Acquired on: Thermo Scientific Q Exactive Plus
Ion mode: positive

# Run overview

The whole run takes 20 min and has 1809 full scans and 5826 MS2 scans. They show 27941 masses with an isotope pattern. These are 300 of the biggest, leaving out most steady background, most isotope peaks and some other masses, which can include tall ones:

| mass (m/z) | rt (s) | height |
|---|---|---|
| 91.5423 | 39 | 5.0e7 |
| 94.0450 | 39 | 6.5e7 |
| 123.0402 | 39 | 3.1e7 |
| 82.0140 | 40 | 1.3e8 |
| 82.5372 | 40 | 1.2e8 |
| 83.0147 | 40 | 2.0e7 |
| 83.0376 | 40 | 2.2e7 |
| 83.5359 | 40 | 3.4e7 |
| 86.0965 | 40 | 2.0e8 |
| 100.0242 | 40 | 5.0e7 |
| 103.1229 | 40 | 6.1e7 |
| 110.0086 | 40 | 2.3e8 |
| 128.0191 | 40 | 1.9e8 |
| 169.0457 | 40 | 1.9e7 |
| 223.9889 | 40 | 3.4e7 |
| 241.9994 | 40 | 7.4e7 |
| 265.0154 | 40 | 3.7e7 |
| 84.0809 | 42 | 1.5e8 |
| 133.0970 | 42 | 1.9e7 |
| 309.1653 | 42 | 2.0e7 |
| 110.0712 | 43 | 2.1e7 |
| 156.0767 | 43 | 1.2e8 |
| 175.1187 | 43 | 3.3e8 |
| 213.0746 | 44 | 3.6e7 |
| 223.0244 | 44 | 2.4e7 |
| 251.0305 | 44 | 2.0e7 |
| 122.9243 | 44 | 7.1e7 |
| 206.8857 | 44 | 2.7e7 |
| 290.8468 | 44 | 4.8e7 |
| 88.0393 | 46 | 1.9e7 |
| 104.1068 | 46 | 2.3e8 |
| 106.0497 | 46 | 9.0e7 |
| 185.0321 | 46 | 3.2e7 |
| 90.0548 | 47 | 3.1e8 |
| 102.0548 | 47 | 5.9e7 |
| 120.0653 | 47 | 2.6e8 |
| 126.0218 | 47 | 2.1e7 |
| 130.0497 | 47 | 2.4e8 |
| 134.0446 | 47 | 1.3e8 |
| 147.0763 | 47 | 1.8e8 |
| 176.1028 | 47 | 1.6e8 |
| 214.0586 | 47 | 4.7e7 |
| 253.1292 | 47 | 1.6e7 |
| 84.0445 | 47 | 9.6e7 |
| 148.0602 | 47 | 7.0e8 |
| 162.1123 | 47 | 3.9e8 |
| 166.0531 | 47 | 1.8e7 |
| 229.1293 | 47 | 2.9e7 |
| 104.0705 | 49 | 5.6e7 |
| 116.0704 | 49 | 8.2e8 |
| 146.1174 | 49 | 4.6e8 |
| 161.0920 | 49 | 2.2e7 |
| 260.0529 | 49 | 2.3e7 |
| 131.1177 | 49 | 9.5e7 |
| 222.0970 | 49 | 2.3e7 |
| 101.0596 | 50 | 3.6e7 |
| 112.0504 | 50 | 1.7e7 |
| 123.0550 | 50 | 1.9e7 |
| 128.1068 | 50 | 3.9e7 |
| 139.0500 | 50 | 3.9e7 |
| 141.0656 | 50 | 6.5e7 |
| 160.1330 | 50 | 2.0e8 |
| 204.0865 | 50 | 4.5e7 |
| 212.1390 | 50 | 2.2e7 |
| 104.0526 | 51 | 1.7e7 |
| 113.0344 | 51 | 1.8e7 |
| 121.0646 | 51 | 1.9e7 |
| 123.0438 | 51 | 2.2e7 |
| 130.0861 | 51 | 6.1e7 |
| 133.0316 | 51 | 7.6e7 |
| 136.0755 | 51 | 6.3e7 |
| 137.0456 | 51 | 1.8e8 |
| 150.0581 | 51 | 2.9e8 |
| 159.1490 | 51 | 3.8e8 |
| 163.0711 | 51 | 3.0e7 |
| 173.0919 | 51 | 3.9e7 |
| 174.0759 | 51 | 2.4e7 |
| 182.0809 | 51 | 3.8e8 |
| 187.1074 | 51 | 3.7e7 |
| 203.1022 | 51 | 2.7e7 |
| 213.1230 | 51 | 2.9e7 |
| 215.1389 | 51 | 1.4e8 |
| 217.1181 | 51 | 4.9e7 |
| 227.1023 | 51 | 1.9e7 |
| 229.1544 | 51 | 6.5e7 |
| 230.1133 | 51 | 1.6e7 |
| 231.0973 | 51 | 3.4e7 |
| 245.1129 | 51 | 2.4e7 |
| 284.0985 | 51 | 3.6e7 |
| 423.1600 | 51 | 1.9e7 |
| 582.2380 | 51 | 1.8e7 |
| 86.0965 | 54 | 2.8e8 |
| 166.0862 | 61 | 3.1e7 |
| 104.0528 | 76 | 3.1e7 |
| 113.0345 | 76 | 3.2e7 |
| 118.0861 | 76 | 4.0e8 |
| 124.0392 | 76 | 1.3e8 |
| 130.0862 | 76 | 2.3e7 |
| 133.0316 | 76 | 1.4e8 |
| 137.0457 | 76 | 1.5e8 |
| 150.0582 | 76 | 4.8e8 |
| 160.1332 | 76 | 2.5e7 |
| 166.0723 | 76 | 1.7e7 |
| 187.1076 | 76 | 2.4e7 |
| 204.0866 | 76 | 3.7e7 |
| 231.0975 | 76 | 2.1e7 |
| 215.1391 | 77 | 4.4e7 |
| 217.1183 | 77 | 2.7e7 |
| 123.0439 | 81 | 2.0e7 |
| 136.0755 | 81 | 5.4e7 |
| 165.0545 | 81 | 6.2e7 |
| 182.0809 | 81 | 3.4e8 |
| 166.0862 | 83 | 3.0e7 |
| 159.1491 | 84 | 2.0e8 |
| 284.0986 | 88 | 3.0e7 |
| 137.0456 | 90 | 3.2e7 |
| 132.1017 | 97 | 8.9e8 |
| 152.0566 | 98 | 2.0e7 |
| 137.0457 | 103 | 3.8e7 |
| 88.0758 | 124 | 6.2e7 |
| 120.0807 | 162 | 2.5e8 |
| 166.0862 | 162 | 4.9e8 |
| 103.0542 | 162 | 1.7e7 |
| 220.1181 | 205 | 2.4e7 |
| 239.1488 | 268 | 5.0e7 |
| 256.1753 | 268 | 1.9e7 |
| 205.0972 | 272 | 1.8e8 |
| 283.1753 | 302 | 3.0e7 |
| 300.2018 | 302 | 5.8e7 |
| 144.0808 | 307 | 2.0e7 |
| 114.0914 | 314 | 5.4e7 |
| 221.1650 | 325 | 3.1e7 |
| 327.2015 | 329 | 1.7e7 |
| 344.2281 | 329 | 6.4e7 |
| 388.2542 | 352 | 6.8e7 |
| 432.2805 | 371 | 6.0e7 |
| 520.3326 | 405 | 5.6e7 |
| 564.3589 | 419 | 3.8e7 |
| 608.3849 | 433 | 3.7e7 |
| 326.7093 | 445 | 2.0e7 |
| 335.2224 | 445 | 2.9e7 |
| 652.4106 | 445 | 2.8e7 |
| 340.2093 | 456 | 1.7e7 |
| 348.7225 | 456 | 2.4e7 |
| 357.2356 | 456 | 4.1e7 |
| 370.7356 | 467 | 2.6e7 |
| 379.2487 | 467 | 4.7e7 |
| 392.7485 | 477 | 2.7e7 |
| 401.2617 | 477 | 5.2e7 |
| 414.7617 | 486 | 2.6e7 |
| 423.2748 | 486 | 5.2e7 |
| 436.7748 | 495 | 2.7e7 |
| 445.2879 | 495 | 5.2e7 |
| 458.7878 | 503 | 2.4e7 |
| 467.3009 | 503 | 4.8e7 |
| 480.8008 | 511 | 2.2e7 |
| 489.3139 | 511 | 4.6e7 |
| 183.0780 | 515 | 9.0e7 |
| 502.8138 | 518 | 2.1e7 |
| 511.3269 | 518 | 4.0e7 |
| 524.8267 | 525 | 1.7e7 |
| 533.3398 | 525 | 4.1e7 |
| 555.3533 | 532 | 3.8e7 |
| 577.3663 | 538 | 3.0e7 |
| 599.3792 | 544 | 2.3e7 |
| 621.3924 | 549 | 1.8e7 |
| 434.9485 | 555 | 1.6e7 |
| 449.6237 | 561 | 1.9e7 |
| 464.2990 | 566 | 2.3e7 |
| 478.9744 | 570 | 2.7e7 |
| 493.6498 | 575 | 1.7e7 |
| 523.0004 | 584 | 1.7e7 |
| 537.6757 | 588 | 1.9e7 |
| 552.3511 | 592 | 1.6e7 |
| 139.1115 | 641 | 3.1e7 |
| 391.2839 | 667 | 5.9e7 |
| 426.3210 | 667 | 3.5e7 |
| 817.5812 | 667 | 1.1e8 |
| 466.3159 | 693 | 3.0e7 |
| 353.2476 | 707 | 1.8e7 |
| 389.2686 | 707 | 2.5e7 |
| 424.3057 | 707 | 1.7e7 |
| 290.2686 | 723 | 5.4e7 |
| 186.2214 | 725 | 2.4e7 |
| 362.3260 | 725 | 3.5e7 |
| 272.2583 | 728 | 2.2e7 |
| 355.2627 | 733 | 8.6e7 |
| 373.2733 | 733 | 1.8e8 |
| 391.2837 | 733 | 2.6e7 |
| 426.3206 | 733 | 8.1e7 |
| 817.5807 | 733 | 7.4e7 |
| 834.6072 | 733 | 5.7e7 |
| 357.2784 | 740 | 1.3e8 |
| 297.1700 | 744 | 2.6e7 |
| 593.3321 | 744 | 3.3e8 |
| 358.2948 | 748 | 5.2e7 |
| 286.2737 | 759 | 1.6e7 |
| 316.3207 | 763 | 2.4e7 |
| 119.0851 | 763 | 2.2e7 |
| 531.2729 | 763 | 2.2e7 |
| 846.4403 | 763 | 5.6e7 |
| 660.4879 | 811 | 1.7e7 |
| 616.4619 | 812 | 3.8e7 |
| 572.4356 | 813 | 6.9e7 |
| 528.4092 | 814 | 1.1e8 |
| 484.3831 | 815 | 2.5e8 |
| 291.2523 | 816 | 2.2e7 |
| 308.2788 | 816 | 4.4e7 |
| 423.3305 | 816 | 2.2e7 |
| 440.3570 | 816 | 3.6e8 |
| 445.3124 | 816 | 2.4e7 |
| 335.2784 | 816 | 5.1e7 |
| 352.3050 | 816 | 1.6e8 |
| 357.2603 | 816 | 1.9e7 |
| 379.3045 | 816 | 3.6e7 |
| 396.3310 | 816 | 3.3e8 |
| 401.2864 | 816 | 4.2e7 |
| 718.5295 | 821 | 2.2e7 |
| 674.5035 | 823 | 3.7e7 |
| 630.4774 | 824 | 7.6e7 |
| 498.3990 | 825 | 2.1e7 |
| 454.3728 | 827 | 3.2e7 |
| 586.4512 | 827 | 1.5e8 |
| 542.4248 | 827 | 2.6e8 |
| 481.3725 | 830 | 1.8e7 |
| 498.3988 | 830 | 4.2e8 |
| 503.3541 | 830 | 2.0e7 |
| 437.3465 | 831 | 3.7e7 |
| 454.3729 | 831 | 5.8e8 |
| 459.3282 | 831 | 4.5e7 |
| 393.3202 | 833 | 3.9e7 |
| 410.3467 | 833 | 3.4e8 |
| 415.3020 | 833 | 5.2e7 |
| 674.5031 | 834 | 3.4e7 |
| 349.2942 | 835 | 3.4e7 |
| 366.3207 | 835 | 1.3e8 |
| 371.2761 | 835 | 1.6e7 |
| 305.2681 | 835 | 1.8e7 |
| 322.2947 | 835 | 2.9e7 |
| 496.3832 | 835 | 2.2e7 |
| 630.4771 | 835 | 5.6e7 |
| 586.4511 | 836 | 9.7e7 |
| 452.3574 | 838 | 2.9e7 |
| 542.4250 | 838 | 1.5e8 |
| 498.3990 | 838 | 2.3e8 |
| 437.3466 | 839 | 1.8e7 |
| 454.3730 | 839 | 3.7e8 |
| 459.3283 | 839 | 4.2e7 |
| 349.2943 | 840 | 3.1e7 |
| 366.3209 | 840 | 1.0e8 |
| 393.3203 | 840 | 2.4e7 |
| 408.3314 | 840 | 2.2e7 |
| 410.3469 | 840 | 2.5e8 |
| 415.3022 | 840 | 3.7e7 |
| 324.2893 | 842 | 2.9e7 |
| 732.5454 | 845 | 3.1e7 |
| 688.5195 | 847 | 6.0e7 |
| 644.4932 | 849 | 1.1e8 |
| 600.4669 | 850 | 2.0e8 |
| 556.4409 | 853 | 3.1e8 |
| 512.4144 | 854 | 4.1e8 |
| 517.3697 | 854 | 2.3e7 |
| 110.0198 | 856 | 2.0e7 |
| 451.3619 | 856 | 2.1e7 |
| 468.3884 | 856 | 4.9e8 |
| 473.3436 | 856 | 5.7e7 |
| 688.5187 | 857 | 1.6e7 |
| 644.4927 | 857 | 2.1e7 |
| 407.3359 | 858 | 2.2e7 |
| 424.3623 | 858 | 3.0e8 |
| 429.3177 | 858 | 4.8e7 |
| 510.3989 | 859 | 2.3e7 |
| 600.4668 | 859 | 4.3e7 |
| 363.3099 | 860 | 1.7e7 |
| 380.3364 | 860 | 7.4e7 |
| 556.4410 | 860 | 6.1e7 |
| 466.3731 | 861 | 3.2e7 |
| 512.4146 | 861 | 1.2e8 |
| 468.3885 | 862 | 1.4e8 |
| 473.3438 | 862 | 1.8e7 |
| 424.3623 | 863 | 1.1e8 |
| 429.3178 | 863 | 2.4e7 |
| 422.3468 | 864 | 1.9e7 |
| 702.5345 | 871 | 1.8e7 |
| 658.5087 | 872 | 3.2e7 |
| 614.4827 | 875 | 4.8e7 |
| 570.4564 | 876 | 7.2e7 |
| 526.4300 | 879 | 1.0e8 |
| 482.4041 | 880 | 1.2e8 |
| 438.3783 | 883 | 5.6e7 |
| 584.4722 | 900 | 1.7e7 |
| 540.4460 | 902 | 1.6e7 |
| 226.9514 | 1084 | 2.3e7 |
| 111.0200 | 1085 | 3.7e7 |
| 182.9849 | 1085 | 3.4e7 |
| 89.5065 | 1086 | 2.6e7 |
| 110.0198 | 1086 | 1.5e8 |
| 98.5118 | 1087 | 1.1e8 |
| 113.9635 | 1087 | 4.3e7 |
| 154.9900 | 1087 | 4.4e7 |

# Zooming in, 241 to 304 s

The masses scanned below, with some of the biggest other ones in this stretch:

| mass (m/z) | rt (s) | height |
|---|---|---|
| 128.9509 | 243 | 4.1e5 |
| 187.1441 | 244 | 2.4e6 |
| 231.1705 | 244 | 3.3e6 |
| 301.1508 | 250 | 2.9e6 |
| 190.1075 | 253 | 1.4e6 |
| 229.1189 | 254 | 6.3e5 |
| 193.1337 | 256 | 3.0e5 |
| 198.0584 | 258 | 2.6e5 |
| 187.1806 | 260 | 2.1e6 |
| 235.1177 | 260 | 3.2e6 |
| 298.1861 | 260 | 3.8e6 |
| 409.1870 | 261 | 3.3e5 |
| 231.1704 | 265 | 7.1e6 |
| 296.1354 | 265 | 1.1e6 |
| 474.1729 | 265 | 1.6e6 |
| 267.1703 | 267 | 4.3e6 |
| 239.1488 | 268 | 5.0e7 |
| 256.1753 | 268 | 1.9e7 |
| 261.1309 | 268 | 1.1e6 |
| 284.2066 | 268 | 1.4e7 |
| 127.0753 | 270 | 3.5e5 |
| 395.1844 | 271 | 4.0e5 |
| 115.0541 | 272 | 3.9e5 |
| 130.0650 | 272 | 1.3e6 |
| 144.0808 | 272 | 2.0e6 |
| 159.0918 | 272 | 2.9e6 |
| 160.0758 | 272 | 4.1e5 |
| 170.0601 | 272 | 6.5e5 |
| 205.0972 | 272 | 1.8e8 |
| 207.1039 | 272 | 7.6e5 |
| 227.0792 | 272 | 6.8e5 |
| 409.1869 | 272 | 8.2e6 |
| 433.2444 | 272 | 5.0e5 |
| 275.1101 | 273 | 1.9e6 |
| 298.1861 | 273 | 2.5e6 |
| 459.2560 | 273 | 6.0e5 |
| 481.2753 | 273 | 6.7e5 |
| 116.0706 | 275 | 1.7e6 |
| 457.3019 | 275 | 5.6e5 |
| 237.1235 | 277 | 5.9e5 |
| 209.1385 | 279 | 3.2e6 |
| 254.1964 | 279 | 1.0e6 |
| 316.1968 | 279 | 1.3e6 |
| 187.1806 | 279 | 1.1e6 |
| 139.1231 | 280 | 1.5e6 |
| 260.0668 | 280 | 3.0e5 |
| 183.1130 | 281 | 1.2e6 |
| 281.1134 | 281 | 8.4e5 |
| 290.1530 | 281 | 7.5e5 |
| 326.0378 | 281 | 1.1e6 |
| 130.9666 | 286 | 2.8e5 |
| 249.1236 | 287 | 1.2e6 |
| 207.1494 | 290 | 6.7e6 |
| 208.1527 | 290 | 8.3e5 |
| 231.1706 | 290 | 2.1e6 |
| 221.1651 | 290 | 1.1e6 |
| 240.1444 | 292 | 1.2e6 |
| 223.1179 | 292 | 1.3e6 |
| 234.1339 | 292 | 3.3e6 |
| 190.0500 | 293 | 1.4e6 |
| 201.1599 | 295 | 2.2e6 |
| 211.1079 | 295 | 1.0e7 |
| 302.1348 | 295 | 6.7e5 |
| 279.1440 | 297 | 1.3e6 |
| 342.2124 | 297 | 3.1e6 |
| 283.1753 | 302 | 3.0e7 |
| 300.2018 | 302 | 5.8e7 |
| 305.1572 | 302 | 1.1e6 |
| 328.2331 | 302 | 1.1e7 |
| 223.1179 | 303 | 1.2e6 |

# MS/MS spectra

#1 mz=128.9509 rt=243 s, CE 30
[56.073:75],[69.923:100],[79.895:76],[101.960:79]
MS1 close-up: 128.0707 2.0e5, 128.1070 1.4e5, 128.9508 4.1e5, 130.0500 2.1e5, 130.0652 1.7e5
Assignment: Reads as inorganic or metal-containing ion. Confidence 0.65.

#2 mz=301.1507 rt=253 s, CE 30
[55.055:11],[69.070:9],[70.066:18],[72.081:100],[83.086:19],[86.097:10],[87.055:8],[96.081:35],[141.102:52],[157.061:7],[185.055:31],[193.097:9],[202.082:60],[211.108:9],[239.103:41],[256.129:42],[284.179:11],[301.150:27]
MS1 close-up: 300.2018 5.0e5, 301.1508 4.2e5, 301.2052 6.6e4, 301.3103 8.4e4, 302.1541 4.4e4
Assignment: Ion C12H21N4O5+, likely [M+H]+ of C12H20N4O5; structure open. Confidence 0.90.
Assigned peaks: 55.055 C4H7+; 69.070 C5H9+; 70.066 C4H8N+; 72.081 C4H10N+; 83.086 C6H11+; 86.097 C5H12N+; 87.055 C3H7N2O+; 96.081 C6H10N+; 141.102 C7H13N2O+ loss of C5H8N2O4; 157.061 C6H9N2O3+ loss of C6H12N2O2; 185.055 C7H9N2O4+ loss of C5H12N2O; 193.097 C10H13N2O2+ loss of C2H8N2O3; 202.082 C7H12N3O4+ loss of C5H9NO; 211.108 C10H15N2O3+ loss of C2H6N2O2; 239.103 C11H15N2O4+ loss of CH6N2O; 256.129 C11H18N3O4+ loss of CH3NO; 301.150 precursor
Possible structures for C12H20N4O5 [M+H]+ (probability): C=C(NC(=O)C(N)C(C)C)C(=O)NC(CC(N)=O)C(=O)O (in silico), p=0.11; C=C(NC(C(N)=O)C(C)C)C(=O)NC(CC(N)=O)C(=O)O (in silico), p=0.03; other, p=0.86

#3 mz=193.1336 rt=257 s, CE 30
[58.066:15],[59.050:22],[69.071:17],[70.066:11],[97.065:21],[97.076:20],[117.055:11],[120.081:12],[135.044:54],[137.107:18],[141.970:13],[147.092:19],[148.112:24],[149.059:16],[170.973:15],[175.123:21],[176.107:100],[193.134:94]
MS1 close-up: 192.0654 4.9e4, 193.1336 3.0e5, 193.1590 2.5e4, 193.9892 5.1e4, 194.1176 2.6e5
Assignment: Tentative composition C11H17N2O+. Confidence 0.53.
Assigned peaks: 58.066 C3H8N+ loss of C8H9NO; 59.050 C3H7O+ loss of C8H10N2; 69.071 C5H9+ loss of C6H8N2O; 70.066 C4H8N+ loss of C7H9NO; 97.065 C6H9O+ loss of C5H8N2; 97.076 C5H9N2+ loss of C6H8O; 120.081 C8H10N+ loss of C3H7NO; 137.107 C8H13N2+ loss of C3H4O; 147.092 C9H11N2+ loss of C2H6O; 148.112 C10H14N+ loss of CH3NO; 175.123 C11H15N2+ loss of H2O; 176.107 C11H14NO+ loss of NH3; 193.134 precursor

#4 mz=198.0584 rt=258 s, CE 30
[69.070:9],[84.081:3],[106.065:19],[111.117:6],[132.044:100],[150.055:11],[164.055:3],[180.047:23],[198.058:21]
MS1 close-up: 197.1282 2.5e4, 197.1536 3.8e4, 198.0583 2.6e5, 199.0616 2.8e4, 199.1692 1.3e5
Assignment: Tentative composition C9H12NO2S+. Confidence 0.60.
Assigned peaks: 69.070 C5H9+ loss of C4H3NO2S; 106.065 C7H8N+ loss of C2H4O2S; 132.044 C8H6NO+; 150.055 C8H8NO2+ loss of CH4S; 180.047 C9H10NOS+ loss of H2O; 198.058 precursor

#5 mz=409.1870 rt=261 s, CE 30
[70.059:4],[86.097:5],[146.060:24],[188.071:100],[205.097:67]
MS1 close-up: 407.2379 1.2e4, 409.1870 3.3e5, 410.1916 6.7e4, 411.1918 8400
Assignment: Composition C22H25N4O4+; not identified further. Confidence 0.99.
Assigned peaks: 86.097 C5H12N+; 146.060 C9H8NO+; 188.071 C11H10NO2+; 205.097 C11H13N2O2+

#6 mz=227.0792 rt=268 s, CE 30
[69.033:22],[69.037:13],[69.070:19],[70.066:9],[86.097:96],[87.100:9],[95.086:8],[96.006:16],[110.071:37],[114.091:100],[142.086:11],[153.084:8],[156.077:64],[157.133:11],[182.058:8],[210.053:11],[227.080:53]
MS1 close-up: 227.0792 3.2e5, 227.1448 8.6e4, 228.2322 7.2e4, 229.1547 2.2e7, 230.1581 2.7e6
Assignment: Composition C11H12N2NaO2+; not identified further. Another ion of the same compound would help confirm this.

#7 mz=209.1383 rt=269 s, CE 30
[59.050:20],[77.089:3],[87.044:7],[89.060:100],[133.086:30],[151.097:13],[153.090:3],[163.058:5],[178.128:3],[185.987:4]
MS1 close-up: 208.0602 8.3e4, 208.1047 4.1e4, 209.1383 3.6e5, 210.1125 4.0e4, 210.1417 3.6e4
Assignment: Ion C9H21O5+, likely [M+H]+ of C9H20O5; structure open. Confidence 0.98.
Assigned peaks: 59.050 C3H7O+ loss of C6H14O4; 87.044 C4H7O2+; 89.060 C4H9O2+ loss of C5H12O3; 151.097 C6H15O4+ loss of C3H6O
Possible structures for C9H20O5 [M+H]+ (probability): 2-[2-[2-(2-hydroxyethoxy)ethoxy]ethoxy]propan-1-ol, CC(CO)OCCOCCOCCO (in silico), p=0.16; COCCOCCOCCOCCO, p=0.06; other, p=0.78

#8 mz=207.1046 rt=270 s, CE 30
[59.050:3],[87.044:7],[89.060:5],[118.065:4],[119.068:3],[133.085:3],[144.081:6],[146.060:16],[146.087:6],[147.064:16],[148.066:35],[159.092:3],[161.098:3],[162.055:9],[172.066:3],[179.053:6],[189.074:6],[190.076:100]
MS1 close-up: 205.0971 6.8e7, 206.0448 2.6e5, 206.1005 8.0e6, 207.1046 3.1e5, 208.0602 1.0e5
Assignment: Tentative composition C11H13N2O2+. What was isolated is the M+2 isotope of that ion.

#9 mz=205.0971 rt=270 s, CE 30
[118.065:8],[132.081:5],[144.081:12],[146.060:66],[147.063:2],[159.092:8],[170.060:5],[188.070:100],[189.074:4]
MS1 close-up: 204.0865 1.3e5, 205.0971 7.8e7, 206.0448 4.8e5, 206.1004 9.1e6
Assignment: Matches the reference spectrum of Tryptophan. Formula C11H12N2O2, ion [M+H]+, structure NC(Cc1c[nH]c2ccccc12)C(=O)O. Could also be O=C(O)CNCc1c[nH]c2ccccc12.
Assigned peaks: 118.065 C8H8N+ loss of C3H5NO2; 132.081 C9H10N+ loss of C2H3NO2; 144.081 C10H10N+ loss of CH3NO2; 146.060 C9H8NO+ loss of C2H5NO; 159.092 C10H11N2+ loss of CH2O2; 170.060 C11H8NO+ loss of H2O + NH3; 188.070 C11H10NO2+ loss of NH3

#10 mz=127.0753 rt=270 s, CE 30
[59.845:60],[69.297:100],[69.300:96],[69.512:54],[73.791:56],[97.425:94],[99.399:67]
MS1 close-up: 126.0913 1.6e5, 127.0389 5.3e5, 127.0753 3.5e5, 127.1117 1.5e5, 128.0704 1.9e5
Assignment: Composition C7H11O2+; not identified further. This scan alone may not settle the call. Some main peaks are unassigned, so the spectrum may be mixed. The spectrum may be mixed.

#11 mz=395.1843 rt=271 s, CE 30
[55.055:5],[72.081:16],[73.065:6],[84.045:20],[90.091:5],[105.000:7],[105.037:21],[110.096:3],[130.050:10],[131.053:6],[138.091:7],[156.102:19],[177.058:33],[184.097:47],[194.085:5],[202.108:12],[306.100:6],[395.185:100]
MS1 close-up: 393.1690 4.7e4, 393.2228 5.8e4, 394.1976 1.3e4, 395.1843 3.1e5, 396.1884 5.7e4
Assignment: Candidate ion formulas, none certain: C16H31N2O7S+, score 0.53. The first would be C16H30N2O7S as [M+H]+. If C16H31N2O7S+: fragment formulas: 306.100 C12H20NO6S+, 202.108 C9H16NO4+, 194.085 C7H16NO3S+, 184.097 C9H14NO3+, 177.058 C7H13O3S+, 156.102 C8H14NO2+, 138.091 C8H12NO+, 131.053 C6H11OS+, 130.050 C5H8NO3+, 110.096 C7H12N+, 105.037 C4H9OS+, 105.000 C3H5O2S+, 90.091 C4H12NO+, 84.045 C4H6NO+, 73.065 C4H9O+, 72.081 C4H10N+, 55.055 C4H7+.

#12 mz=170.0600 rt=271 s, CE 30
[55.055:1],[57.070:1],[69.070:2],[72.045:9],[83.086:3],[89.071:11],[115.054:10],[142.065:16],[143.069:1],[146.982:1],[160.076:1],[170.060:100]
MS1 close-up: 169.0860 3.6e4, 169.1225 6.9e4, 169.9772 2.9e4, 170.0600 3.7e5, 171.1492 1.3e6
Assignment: Composition C11H8NO+; not identified further. Confidence 0.98.
Assigned peaks: 115.054 C9H7+ loss of C2HNO; 142.065 C10H8N+ loss of CO; 170.060 precursor
Possible structures for C11H9NO2 [M+H-H2O]+ (probability): Indoleacrylic acid, O=C(O)C=Cc1c[nH]c2ccccc12, p=0.50; 3-amino-2-naphthoic acid, Nc1cc2ccccc2cc1C(=O)O, p=0.09; other, p=0.41

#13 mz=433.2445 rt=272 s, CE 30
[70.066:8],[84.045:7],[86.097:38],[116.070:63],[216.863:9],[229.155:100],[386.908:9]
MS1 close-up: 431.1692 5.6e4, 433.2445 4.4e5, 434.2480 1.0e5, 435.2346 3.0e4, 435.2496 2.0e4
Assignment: Candidate ion formulas, none certain: C22H33N4O5+, score 0.38. Low-mass fragments fit 116.070 C5H10NO2+, 86.097 C5H12N+, 84.045 C4H6NO+.

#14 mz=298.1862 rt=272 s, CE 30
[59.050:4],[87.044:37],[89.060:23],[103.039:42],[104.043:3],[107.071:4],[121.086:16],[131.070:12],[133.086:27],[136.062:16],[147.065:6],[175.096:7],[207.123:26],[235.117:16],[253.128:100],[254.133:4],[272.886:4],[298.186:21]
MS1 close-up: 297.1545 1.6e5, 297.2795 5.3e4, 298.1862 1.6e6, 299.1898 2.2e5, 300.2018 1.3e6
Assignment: Ion C12H28NO7+, likely [M+NH4]+ of C12H24O7; structure open. Confidence 0.96.
Assigned peaks: 59.050 C3H7O+; 87.044 C4H7O2+; 89.060 C4H9O2+; 103.039 C4H7O3+; 121.086 C5H13O3+ loss of C7H15NO4; 131.070 C6H11O3+; 147.065 C6H11O4+; 207.123 C9H19O5+ loss of C3H9NO2; 235.117 C10H19O6+; 253.128 C10H21O7+ loss of C2H7N; 298.186 precursor
Possible structures for C12H24O7 [M+NH4]+ (probability): CCOC(=O)COCCOCCOCCOCCO, p=0.48; other, p=0.52

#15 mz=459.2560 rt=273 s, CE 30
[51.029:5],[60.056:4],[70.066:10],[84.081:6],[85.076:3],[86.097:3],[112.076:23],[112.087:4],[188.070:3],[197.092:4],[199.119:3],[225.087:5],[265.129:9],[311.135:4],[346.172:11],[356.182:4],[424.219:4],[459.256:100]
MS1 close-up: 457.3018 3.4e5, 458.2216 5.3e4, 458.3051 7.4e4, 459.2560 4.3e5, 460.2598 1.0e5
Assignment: Ion C19H35N6O7+, likely [M+H]+ of C19H34N6O7; structure open. Confidence 0.98.
Assigned peaks: 70.066 C4H8N+; 84.081 C5H10N+; 85.076 C4H9N2+; 86.097 C5H12N+; 112.076 C6H10NO+; 112.087 C5H10N3+; 188.070 C11H10NO2+; 197.092 C9H13N2O3+; 199.119 C8H15N4O2+; 265.129 C12H17N4O3+ loss of C7H18N2O4; 311.135 C13H19N4O5+ loss of C6H16N2O2; 346.172 C13H24N5O6+ loss of C6H11NO; 356.182 C16H26N3O6+ loss of C3H9N3O; 424.219 C19H30N5O6+ loss of H2O + NH3; 459.256 precursor

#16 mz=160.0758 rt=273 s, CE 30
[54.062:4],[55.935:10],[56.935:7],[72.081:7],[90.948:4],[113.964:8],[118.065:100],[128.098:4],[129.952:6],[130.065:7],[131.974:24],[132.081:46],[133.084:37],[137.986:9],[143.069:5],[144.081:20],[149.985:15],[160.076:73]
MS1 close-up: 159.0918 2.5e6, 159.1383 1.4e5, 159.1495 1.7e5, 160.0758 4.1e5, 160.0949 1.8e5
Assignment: [M+H]+ of C10H9NO, probably Indole-3-acetaldehyde, O=CCc1c[nH]c2ccccc12. This scan alone may not settle the call. Confidence 0.75.
Assigned peaks: 118.065 C8H8N+ loss of C2H2O; 130.065 C9H8N+ indolylmethyl (quinolinium); 132.081 C9H10N+ loss of CO; 160.076 precursor
Possible structures for C10H9NO [M+H]+ (probability): Indole-3-acetaldehyde, O=CCc1c[nH]c2ccccc12, p=0.75; other, p=0.25

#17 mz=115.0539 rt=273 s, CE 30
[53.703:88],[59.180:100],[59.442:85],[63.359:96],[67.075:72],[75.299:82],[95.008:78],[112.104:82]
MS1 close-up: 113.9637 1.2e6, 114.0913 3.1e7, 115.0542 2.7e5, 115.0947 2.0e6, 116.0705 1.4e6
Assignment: Appears at about the same time as scan 12, which has this ion among its fragments, so it may be a piece formed before the scan. Going by this scan only: Composition C9H7+; not identified further. May be an in-source fragment. Some main peaks are unassigned, so the spectrum may be mixed. The spectrum may be mixed.

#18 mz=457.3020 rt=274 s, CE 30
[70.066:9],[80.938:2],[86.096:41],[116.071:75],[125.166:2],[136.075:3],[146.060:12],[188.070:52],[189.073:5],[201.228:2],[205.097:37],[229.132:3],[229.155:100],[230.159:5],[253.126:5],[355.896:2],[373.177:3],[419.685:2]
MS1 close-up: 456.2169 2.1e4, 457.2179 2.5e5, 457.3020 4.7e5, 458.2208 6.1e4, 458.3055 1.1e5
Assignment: Composition C22H41N4O6+; not identified further. Confidence 0.98. Class: Carboxylic acids and derivatives.
Assigned peaks: 70.066 C4H8N+; 86.096 C5H12N+; 116.071 C5H10NO2+; 146.060 C9H8NO+; 188.070 C11H10NO2+; 205.097 C11H13N2O2+; 229.155 C11H21N2O3+

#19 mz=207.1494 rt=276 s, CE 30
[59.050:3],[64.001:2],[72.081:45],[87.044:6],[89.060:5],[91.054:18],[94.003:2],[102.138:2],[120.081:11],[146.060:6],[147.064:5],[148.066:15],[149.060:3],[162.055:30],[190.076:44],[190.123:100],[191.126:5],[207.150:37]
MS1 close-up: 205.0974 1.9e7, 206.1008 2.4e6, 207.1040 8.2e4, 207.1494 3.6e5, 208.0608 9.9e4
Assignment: Ion C12H19N2O+, likely [M+H]+ of C12H18N2O; structure open. Confidence 0.96. Class: Benzene and substituted derivatives.
Assigned peaks: 72.081 C4H10N+ loss of C8H9NO; 91.054 C7H7+ loss of C5H12N2O; 120.081 C8H10N+ loss of C4H9NO; 190.123 C12H16NO+ loss of NH3; 207.150 precursor
Possible structures for C12H18N2O [M+H]+ (probability): N-(4-aminobutyl)-2-phenylacetamide, NCCCCNC(=O)Cc1ccccc1 (in silico), p=0.21; other, p=0.79

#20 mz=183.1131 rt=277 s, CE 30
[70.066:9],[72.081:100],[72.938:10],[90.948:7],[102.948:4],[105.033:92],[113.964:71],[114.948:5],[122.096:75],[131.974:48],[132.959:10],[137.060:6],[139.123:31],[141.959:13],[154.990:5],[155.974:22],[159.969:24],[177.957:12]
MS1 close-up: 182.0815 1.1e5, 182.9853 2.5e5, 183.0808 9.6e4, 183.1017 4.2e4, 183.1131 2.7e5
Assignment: Composition C9H15N2O2+; not identified further. Another ion of the same compound would help confirm this. Confidence 0.98.
Assigned peaks: 70.066 C4H8N+ loss of C5H7NO2; 72.081 C4H10N+ loss of C5H5NO2; 105.033 C7H5O+; 122.096 C8H12N+ loss of CH3NO2; 137.060 C8H9O2+ loss of CH6N2; 139.123 C8H15N2+ loss of CO2

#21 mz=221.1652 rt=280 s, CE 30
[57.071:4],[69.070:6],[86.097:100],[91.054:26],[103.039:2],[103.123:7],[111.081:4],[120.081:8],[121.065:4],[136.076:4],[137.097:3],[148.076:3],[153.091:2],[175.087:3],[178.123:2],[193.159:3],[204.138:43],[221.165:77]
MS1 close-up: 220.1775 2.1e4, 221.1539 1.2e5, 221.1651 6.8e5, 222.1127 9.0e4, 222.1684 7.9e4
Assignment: Ion C13H21N2O+, likely [M+H]+ of C13H20N2O; structure open. Confidence 0.97. Class: Benzene and substituted derivatives.
Assigned peaks: 69.070 C5H9+ loss of C8H12N2O; 86.097 C5H12N+ loss of C8H9NO; 91.054 C7H7+ loss of C6H14N2O; 103.123 C5H15N2+ loss of C8H6O; 120.081 C8H10N+ loss of C5H11NO; 204.138 C13H18NO+ loss of NH3; 221.165 precursor
Possible structures for C13H20N2O [M+H]+ (probability): N-(5-aminopentyl)-2-phenylacetamide, NCCCCCNC(=O)Cc1ccccc1 (in silico), p=0.23; other, p=0.77

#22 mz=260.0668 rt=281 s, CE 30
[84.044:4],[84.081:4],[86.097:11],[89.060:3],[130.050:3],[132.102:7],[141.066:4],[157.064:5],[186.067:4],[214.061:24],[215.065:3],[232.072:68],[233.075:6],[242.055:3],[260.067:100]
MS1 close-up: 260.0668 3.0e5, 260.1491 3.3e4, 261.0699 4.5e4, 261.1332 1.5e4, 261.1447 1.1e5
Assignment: Formula C12H9N3O4 ([M+H]+), rings plus double bonds: 10. No structure assigned.
Assigned peaks: 84.044 C4H6NO+ loss of C8H4N2O3; 186.067 C10H8N3O+ loss of C2H2O3; 214.061 C11H8N3O2+ loss of CH2O2; 232.072 C11H10N3O3+ loss of CO; 242.055 C12H8N3O3+ loss of H2O; 260.067 precursor

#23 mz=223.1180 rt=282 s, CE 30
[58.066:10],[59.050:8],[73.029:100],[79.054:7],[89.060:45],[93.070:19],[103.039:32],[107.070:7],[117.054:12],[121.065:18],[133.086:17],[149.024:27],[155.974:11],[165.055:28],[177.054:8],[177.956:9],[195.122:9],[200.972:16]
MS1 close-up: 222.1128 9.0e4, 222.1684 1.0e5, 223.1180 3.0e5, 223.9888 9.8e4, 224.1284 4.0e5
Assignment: [M+H]+ of C9H18O6, probably 2-[2-[2-(2-hydroxyethoxy)ethoxy]ethoxy]ethyl formate, O=COCCOCCOCCOCCO. Confidence 0.70.
Assigned peaks: 59.050 C3H7O+ loss of C6H12O5; 73.029 C3H5O2+ loss of C6H14O4; 79.054 C6H7+; 89.060 C4H9O2+ (piece *CCOCCO); 93.070 C7H9+; 103.039 C4H7O3+ loss of C5H12O3; 107.070 C4H11O3+ loss of C5H8O3; 117.054 C5H9O3+ loss of C4H10O3; 121.065 C8H9O+; 195.122 C8H19O5+ loss of CO
Possible structures for C9H18O6 [M+H]+ (probability): 2-[2-[2-(2-hydroxyethoxy)ethoxy]ethoxy]ethyl formate, O=COCCOCCOCCOCCO, p=0.70; other, p=0.30

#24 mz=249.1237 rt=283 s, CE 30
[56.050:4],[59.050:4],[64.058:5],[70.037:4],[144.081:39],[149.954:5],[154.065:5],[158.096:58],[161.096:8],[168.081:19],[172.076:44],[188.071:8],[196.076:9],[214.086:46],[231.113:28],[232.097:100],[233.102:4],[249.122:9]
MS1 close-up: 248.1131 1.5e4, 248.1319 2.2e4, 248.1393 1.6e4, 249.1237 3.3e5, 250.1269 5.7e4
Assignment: Ion C13H17N2O3+, likely [M+H]+ of C13H16N2O3; structure open. Confidence 0.80.
Assigned peaks: 56.050 C3H6N+ loss of C10H11NO3; 59.050 C3H7O+ loss of C10H10N2O2; 144.081 C10H10N+ loss of C3H7NO3; 154.065 C11H8N+; 158.096 C11H12N+ loss of C2H5NO3; 161.096 C11H13O+ loss of C2H4N2O2; 168.081 C12H10N+; 172.076 C11H10NO+ loss of C2H7NO2; 188.071 C11H10NO2+ loss of C2H7NO; 196.076 C13H10NO+ loss of 2 H2O + NH3; 214.086 C13H12NO2+ loss of H2O + NH3; 231.113 C13H15N2O2+ loss of H2O; 232.097 C13H14NO3+ loss of NH3; 249.122 precursor
Possible structures for C13H16N2O3 [M+H]+ (probability): 2-amino-3-[2-(2-hydroxyethyl)-1H-indol-3-yl]propanoic acid, NC(Cc1c(CCO)[nH]c2ccccc12)C(=O)O, p=0.19; NC(CC12OCCC1Nc1ccccc12)C(=O)O, p=0.03; NC(CC12CCOC1Nc1ccccc12)C(=O)O, p=0.03; other, p=0.75

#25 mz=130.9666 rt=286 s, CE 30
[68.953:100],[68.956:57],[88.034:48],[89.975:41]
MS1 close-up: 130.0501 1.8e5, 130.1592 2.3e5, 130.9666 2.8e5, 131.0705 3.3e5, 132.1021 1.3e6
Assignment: Reads as inorganic or metal-containing ion. Confidence 0.65. The spectrum may be mixed.

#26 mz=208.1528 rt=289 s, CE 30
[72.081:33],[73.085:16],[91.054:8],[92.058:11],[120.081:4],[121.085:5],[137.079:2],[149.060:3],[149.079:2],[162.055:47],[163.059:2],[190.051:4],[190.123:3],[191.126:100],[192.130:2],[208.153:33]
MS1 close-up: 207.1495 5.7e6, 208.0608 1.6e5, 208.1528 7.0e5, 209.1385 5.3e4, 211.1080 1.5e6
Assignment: Composition C12H19N2O+; not identified further. What was isolated is the M+1 isotope of that ion.

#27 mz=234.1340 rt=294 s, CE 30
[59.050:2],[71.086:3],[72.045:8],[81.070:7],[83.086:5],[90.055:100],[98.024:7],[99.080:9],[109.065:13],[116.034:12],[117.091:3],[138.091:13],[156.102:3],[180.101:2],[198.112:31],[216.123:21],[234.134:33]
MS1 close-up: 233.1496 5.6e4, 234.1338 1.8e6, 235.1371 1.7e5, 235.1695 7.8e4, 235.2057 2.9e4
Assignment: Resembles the [M+H]+ spectrum of pantothenic acid (CC(C)(CO)C(O)C(=O)NCCC(=O)O, m/z 220.1179); the precursor differs by +CH2. Formula C10H19NO5, [M+H]+. The formula is firmer than the structure.
Assigned peaks: 59.050 C3H7O+ loss of C7H13NO4; 71.086 C5H11+ loss of C5H9NO5; 72.045 C3H6NO+ loss of C7H14O4; 81.070 C6H9+ loss of C4H11NO5; 83.086 C6H11+ loss of C4H9NO5; 90.055 C3H8NO2+ loss of C7H12O3; 98.024 C4H4NO2+; 99.080 C6H11O+ loss of C4H9NO4; 109.065 C7H9O+; 116.034 C4H6NO3+ loss of C6H14O2; 117.091 C6H13O2+ loss of C4H7NO3; 138.091 C8H12NO+; 156.102 C8H14NO2+ loss of C2H6O3; 198.112 C10H16NO3+ loss of 2 H2O; 216.123 C10H18NO4+ loss of H2O; 234.134 precursor

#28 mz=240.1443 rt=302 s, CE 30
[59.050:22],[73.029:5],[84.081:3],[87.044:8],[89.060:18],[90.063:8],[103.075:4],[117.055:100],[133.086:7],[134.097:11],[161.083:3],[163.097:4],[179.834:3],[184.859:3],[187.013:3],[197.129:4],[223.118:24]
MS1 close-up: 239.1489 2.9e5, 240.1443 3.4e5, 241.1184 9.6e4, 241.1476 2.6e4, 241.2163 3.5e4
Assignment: This mass peaks at the same time as that of scan 23, and together they fit one molecule, C9H18O6, as [M+H]+ there and [M+NH4]+ here. That would make the ion C9H22NO6+.
Assigned peaks: 59.050 C3H7O+ loss of C6H15NO5; 73.029 C3H5O2+; 87.044 C4H7O2+; 89.060 C4H9O2+ loss of C5H13NO4; 103.075 C5H11O2+ loss of C4H11NO4; 117.055 C5H9O3+; 163.097 C7H15O4+ loss of C2H7NO2; 223.118 C9H19O6+ loss of NH3

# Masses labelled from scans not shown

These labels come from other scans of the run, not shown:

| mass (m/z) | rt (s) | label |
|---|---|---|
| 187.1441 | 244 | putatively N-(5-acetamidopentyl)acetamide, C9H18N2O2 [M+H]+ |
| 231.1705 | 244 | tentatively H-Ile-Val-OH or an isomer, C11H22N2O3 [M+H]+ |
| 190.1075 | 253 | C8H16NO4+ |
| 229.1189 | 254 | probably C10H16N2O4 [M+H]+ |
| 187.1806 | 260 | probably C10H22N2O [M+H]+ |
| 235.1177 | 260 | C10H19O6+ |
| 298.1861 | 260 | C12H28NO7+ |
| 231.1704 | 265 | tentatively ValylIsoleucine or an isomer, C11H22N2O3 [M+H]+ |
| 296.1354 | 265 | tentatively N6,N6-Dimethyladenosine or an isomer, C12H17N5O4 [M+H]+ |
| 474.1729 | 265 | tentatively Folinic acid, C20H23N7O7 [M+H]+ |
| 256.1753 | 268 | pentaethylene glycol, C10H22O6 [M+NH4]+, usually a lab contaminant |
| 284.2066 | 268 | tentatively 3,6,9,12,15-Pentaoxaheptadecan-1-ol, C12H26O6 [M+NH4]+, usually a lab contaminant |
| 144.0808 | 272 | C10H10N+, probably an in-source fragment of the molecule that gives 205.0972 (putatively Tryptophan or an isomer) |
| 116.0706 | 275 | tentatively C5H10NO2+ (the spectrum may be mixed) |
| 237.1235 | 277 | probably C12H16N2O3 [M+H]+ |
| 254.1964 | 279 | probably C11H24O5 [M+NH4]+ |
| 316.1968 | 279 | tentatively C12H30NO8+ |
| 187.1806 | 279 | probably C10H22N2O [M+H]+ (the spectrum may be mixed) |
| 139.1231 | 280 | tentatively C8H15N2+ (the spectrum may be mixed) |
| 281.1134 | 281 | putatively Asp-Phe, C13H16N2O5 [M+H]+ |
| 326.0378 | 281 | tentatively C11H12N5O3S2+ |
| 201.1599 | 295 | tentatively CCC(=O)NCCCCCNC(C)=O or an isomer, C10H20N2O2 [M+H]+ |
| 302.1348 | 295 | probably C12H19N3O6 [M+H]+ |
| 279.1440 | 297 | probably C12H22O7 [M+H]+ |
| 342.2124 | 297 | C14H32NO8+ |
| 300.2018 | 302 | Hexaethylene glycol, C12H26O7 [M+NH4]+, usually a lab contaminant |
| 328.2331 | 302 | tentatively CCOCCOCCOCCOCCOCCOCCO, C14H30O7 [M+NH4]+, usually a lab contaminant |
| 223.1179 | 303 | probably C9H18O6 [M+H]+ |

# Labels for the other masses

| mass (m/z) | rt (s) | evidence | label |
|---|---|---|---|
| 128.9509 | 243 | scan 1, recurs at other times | probably an inorganic or metal-containing ion (perhaps background, or a peak's tail) |
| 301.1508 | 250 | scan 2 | probably C12H20N4O5 [M+H]+ |
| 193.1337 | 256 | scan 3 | tentatively C11H17N2O+ |
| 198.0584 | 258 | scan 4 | tentatively C9H12NO2S+ |
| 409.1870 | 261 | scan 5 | C22H25N4O4+ |
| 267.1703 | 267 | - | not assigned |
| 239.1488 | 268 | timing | probably [M+H]+ of the molecule that gives 256.1753 (pentaethylene glycol), usually a lab contaminant |
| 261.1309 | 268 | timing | probably [M+Na]+ of the molecule that gives 256.1753 (pentaethylene glycol), usually a lab contaminant |
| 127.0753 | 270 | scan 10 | probably C7H11O2+ (the spectrum may be mixed) |
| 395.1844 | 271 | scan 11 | not assigned |
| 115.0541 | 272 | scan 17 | probably C9H7+ (the spectrum may be mixed) |
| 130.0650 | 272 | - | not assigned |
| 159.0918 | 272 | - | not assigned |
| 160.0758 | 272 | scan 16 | likely Indole-3-acetaldehyde, C10H9NO [M+H]+ |
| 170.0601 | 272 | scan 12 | C11H8NO+ |
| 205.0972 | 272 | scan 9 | putatively Tryptophan or an isomer, C11H12N2O2 [M+H]+ |
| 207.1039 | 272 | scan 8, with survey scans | probably an isotope peak of 205.0972 |
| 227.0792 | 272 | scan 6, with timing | probably [M+Na]+ of the molecule that gives 205.0972 (putatively Tryptophan or an isomer) |
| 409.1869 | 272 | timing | probably [2M+H]+ of the molecule that gives 205.0972 (putatively Tryptophan or an isomer) |
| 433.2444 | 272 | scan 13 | not assigned |
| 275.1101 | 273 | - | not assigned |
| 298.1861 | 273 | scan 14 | probably C12H24O7 [M+NH4]+ |
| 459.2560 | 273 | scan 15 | probably C19H34N6O7 [M+H]+ |
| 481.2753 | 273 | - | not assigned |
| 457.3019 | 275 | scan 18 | C22H41N4O6+ |
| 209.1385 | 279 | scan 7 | probably C9H20O5 [M+H]+ |
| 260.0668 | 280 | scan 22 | probably C12H9N3O4 [M+H]+ |
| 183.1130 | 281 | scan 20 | probably C9H15N2O2+ |
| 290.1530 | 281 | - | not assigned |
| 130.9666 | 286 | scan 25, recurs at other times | probably an inorganic or metal-containing ion (perhaps background, or a peak's tail) |
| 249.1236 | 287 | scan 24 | probably C13H16N2O3 [M+H]+ |
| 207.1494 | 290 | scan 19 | probably C12H18N2O [M+H]+ |
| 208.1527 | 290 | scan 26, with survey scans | probably an isotope peak of 207.1494 |
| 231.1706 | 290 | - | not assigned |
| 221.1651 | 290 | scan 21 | probably C13H20N2O [M+H]+ |
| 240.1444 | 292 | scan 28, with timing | probably [M+NH4]+ of the molecule that gives 223.1179 (C9H18O6), usually a lab contaminant |
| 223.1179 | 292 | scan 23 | likely 2-[2-[2-(2-hydroxyethoxy)ethoxy]ethoxy]ethyl formate, C9H18O6 [M+H]+, usually a lab contaminant |
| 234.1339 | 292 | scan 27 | probably C10H19NO5 [M+H]+ |
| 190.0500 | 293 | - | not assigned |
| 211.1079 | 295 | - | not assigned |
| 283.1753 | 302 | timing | probably [M+H]+ of the molecule that gives 300.2018 (Hexaethylene glycol), usually a lab contaminant |
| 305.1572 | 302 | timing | probably [M+Na]+ of the molecule that gives 300.2018 (Hexaethylene glycol), usually a lab contaminant |

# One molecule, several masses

- At 268 s, 3 masses probably come from one molecule, pentaethylene glycol (C10H22O6), usually a lab contaminant: 256.1753 [M+NH4]+, 239.1488 [M+H]+ and 261.1309 [M+Na]+.
- At 272 s, 4 masses probably come from one molecule, putatively Tryptophan or an isomer (C11H12N2O2): 205.0972 [M+H]+, 227.0792 [M+Na]+, 409.1869 [2M+H]+ and 144.0808 fragment.
- At 292 s, 2 masses probably come from one molecule, likely 2-[2-[2-(2-hydroxyethoxy)ethoxy]ethoxy]ethyl formate (C9H18O6), usually a lab contaminant: 223.1179 [M+H]+ and 240.1444 [M+NH4]+.
- At 302 s, 3 masses probably come from one molecule, Hexaethylene glycol (C12H26O7), usually a lab contaminant: 300.2018 [M+NH4]+, 283.1753 [M+H]+ and 305.1572 [M+Na]+.